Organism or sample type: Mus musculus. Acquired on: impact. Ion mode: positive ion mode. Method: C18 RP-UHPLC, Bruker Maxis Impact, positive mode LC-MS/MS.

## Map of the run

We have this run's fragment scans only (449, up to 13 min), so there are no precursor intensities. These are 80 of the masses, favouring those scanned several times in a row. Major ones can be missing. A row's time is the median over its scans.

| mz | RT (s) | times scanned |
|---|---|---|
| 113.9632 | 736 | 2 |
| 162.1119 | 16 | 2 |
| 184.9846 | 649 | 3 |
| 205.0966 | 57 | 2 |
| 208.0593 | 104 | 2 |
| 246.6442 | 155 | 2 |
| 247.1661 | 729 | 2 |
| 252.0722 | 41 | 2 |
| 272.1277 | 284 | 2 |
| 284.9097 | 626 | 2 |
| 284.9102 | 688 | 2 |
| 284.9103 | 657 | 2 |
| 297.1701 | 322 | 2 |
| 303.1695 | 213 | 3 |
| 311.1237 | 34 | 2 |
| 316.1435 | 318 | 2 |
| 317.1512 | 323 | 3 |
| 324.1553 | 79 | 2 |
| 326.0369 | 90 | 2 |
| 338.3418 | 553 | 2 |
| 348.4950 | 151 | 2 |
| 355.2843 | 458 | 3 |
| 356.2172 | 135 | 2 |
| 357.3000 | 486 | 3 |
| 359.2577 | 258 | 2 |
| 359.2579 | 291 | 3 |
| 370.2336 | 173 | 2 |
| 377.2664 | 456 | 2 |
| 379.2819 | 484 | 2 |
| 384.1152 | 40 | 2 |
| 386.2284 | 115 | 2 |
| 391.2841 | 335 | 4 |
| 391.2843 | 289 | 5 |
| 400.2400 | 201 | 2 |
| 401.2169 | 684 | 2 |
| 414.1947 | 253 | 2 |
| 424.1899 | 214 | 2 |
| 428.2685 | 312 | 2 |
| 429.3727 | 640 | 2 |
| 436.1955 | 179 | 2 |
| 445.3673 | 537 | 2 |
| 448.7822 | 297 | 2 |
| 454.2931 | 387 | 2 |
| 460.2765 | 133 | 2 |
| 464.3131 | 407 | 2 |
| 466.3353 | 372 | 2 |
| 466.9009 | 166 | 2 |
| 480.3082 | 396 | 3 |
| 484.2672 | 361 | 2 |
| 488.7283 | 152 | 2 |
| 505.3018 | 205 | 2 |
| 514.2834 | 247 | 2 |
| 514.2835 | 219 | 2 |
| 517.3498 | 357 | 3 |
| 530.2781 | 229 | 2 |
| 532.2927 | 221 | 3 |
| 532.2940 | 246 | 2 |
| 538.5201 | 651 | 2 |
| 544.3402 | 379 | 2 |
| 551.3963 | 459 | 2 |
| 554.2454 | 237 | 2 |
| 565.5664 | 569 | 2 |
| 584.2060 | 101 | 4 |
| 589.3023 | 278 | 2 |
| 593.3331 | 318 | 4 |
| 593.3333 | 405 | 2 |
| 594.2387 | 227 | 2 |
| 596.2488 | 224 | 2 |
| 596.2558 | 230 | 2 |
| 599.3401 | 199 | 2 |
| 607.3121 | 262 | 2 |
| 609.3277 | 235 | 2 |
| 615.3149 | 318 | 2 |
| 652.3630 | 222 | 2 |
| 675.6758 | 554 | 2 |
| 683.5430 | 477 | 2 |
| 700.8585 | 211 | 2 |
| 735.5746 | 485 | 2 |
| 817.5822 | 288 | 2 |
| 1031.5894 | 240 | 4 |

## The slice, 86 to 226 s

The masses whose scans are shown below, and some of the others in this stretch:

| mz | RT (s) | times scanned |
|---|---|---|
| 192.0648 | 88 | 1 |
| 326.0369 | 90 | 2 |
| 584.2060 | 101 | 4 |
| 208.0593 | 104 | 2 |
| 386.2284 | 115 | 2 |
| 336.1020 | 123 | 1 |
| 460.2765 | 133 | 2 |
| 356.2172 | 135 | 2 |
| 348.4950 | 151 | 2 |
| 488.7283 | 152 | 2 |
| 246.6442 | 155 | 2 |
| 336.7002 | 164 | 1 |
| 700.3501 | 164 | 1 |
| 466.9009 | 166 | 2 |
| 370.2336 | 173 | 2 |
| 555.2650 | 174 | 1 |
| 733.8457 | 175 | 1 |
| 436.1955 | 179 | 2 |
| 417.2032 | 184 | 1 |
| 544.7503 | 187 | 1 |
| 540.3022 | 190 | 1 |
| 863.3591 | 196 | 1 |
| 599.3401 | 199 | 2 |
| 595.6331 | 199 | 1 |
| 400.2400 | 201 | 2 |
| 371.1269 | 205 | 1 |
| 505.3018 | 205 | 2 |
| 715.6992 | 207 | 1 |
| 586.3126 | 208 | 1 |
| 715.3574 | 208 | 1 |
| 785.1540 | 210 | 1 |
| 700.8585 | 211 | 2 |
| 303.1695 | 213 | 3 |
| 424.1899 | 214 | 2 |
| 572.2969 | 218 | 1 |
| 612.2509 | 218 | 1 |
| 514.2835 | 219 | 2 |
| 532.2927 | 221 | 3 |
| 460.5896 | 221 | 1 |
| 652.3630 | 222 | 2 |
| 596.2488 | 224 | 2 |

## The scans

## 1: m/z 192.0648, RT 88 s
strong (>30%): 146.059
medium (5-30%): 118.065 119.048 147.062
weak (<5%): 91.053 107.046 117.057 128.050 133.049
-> Neutral formula C10H9NO3 ([M+H]+); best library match 5-hydroxyindole-3-acetic acid, SMILES O=C(O)Cc1c[nH]c2ccc(O)cc12. Regioisomers cannot be ruled out by MS2. (Organoheterocyclic compounds > Indoles and derivatives).
Fragment ions: 146.059 C9H8NO+ loss of CH2O2 | 119.048 C8H7O+ loss of C2H3NO2 | 118.065 C8H8N+ loss of C2H2O3 | 91.053 C7H7+

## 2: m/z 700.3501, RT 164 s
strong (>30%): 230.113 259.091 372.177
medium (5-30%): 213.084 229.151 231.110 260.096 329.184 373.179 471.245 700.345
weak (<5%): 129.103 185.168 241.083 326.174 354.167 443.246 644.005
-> [M+H]+ of C30H49N7O12; a weak lead is CCC(C)C(NC(=O)C(CCC(=O)O)NC(=O)C(N)CCC(=O)O)C(=O)NC(C(=O)N1CCCC1C(=O)NC(CC(N)=O)C(=O)O)C(C)C or something close to it.
Chance of each structure for C30H49N7O12 [M+H]+: CCC(C)C(NC(=O)C(CCC(=O)O)NC(=O)C(N)CCC(=O)O)C(=O)NC(C(=O)N1CCCC1C(=O)NC(CC(N)=O)C(=O)O)C(C)C: 33% | not listed: 67%
Fragment ions: 700.345 precursor | 329.184 C19H25N2O3+ | 259.091 C10H15N2O6+

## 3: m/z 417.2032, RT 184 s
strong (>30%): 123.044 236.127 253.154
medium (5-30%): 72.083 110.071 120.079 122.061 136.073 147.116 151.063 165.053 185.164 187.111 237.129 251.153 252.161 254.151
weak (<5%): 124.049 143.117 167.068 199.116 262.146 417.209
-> Ion C22H29N2O6+, likely [M+H]+ of C22H28N2O6; structure open.
Chance of each structure for C22H28N2O6 [M+H]+: O=C(CCc1ccc(O)c(O)c1)NCCCCNC(=O)CCc1ccc(O)c(O)c1 (in silico): 21% | O=C(CCc1ccc(O)cc1O)NCCCCNC(=O)CCc1ccc(O)cc1O: 4% | not listed: 75%
Fragment ions: 253.154 C13H21N2O3+ | 251.153 C17H19N2+ | 236.127 C13H18NO3+ | 187.111 C13H15O+ | 185.164 C10H21N2O+ | 165.053 C9H9O3+ | 147.116 C11H15+ | 143.117 C7H15N2O+ | 123.044 C7H7O2+

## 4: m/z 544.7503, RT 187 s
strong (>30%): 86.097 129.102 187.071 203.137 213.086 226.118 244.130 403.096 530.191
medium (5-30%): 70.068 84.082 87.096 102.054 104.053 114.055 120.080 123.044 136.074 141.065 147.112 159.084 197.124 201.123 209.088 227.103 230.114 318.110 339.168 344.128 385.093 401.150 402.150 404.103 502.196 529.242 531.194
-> Fragments with one fitting formula: 147.112 C6H15N2O2+, 141.065 C6H9N2O2+, 129.102 C6H13N2O+, 123.044 C7H7O2+, 120.080 C8H10N+, 114.055 C5H8NO2+, 102.054 C4H8NO2+, 86.097 C5H12N+. Often a marker: 120.080 (phenylalanine immonium), 86.097 (leucine or isoleucine immonium); isomers are possible. No formula scored well. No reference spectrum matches.

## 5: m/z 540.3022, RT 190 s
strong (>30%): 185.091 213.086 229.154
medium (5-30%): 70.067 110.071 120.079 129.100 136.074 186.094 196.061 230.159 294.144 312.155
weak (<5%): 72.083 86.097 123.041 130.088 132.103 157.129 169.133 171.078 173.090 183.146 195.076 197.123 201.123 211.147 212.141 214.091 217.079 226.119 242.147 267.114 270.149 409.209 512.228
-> Ion C25H42N5O8+, likely [M+H]+ of C25H41N5O8; structure open. Likely class: Carboxylic acids and derivatives.
Fragment ions: 312.155 C14H22N3O5+ | 294.144 C14H20N3O4+ | 229.154 C11H21N2O3+ | 213.086 C9H13N2O4+ | 196.061 C10H6N5+ | 185.091 C8H13N2O3+ | 120.079 C8H10N+ | 110.071 C5H8N3+

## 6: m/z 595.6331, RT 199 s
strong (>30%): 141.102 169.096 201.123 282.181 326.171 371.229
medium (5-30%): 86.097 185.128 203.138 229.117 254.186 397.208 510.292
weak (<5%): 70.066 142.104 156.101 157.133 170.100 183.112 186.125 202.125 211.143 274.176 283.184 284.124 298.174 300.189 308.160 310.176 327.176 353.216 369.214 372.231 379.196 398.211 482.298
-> Fragments with one fitting formula: 169.096 C8H13N2O2+, 141.102 C7H13N2O+, 86.097 C5H12N+. No formula scored well. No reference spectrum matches.

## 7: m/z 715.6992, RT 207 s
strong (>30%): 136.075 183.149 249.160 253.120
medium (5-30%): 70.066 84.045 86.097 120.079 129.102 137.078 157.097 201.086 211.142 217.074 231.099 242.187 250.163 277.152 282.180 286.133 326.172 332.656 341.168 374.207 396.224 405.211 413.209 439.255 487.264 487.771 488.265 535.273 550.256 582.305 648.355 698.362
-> Fragments with one fitting formula: 157.097 C7H13N2O2+, 129.102 C6H13N2O+, 70.066 C4H8N+. No formula scored well. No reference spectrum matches.

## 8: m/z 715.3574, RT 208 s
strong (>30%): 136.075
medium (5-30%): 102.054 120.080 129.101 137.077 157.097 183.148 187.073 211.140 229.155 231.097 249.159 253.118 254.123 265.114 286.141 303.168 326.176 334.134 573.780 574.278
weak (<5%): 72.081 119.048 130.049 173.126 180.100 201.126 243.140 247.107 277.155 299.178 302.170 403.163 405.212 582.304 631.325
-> Fragments with one fitting formula: 120.080 C8H10N+, 102.054 C4H8NO2+. No formula scored well. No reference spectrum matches.

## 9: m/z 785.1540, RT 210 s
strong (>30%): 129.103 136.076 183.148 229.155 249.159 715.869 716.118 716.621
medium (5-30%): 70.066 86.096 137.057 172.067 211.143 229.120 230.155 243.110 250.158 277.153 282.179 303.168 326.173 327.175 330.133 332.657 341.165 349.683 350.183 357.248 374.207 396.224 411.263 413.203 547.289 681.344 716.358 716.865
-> Fragments with one fitting formula: 136.076 C8H10NO+, 86.096 C5H12N+. Often a marker: 136.076 (tyrosine immonium); isomers are possible. No formula scored well. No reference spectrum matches.

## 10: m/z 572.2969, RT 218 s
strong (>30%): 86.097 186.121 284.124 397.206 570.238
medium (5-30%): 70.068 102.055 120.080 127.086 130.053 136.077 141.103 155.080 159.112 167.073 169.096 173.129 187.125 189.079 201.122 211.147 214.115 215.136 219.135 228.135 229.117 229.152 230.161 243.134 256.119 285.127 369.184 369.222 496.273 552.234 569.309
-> Fragments with one fitting formula: 169.096 C8H13N2O2+, 120.080 C8H10N+, 102.055 C4H8NO2+, 86.097 C5H12N+. Often a marker: 120.080 (phenylalanine immonium), 86.097 (leucine or isoleucine immonium); isomers are possible. No formula scored well. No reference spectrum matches.

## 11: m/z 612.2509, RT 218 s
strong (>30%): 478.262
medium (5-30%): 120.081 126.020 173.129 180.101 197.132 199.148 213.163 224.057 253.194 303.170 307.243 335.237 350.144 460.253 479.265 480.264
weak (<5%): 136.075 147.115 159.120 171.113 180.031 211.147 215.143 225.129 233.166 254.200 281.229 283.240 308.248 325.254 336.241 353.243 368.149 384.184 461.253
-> Ion C26H46NO11S2+, likely [M+H]+ of C26H45NO11S2; structure open. Likely class: Steroids and steroid derivatives.
Fragment ions: 461.253 C23H41O7S+ | 335.237 C24H31O+ | 281.229 C18H33S+ | 253.194 C19H25+ | 224.057 C7H14NO5S+ | 213.163 C16H21+ | 199.148 C15H19+ | 197.132 C15H17+ | 180.101 C10H14NO2+ | 120.081 C8H10N+

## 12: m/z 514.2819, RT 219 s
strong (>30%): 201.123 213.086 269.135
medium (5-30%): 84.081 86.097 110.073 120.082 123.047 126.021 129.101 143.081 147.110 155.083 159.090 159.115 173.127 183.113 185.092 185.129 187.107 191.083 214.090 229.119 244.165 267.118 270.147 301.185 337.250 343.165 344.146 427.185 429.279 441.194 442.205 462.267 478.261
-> Ion formula probably C26H44NO7S+. A better scan would help confirm this.

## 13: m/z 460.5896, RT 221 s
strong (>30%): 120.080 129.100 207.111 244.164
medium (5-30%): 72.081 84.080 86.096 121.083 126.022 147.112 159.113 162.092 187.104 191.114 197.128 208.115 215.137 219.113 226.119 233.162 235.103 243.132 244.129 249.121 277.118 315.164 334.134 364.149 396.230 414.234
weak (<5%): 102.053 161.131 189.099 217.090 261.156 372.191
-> Fragments with one fitting formula: 147.112 C6H15N2O2+, 120.080 C8H10N+, 86.096 C5H12N+, 72.081 C4H10N+. Often a marker: 120.080 (phenylalanine immonium); isomers are possible. No formula scored well. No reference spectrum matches.

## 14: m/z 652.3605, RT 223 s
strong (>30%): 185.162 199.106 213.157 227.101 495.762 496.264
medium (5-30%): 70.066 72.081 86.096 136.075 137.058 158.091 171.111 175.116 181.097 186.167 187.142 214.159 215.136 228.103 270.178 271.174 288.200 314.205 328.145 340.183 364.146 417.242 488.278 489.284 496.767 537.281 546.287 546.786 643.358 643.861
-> Fragments with one fitting formula: 86.096 C5H12N+, 72.081 C4H10N+. Often a marker: 86.096 (leucine or isoleucine immonium); isomers are possible. No formula scored well. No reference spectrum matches.

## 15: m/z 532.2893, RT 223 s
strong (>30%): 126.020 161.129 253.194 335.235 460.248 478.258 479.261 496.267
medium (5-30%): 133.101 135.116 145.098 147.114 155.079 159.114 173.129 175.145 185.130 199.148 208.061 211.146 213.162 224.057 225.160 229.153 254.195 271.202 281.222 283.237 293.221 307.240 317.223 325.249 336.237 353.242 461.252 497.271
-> Mass differences fit 2 H2O to 496.267, 3 H2O to 478.258. Fragments with one fitting formula: 135.116 C10H15+, 133.101 C10H13+. No formula scored well. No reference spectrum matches.

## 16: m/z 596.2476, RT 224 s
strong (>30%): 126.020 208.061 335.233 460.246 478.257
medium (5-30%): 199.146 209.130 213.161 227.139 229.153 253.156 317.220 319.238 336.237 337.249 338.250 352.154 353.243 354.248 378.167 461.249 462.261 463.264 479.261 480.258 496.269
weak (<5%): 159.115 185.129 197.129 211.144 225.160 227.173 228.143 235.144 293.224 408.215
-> Ion formula probably C26H44NO10S2+. What was isolated is the M+2 isotope of that ion.

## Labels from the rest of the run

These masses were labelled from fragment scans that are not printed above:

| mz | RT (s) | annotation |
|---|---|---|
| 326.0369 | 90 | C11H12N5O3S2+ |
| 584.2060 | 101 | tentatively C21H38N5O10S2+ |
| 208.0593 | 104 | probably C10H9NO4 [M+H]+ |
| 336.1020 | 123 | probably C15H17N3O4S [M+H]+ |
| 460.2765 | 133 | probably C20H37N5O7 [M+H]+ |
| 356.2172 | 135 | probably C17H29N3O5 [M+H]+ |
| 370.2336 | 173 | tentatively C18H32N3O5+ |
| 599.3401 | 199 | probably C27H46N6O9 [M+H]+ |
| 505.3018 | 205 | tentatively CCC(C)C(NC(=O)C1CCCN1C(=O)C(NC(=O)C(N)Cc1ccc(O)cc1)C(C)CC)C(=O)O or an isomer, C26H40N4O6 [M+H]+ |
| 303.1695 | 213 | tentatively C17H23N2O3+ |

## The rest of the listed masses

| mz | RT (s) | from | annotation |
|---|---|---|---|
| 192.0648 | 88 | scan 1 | putatively 5-hydroxyindole-3-acetic acid, C10H9NO3 [M+H]+ |
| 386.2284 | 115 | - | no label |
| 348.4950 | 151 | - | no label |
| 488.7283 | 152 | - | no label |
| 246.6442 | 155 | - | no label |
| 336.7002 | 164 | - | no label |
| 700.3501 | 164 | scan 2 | tentatively CCC(C)C(NC(=O)C(CCC(=O)O)NC(=O)C(N)CCC(=O)O)C(=O)NC(C(=O)N1CCCC1C(=O)NC(CC(N)=O)C(=O)O)C(C)C or an isomer, C30H49N7O12 [M+H]+ |
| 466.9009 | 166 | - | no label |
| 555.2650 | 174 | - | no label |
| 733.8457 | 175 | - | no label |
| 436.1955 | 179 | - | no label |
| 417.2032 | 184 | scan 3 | probably C22H28N2O6 [M+H]+ |
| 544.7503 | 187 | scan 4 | no label |
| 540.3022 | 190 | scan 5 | probably C25H41N5O8 [M+H]+ |
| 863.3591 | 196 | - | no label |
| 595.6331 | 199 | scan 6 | no label |
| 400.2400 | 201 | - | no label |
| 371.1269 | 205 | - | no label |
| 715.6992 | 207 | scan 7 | no label |
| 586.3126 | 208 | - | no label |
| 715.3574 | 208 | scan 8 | no label |
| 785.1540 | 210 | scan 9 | no label |
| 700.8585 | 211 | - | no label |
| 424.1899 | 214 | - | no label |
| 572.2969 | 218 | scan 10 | no label |
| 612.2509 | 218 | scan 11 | probably C26H45NO11S2 [M+H]+ |
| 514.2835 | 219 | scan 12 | tentatively C26H44NO7S+ |
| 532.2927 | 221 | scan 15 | no label |
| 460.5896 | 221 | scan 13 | no label |
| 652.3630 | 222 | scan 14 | no label |
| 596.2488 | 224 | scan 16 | perhaps an isotope peak of C26H44NO10S2+ |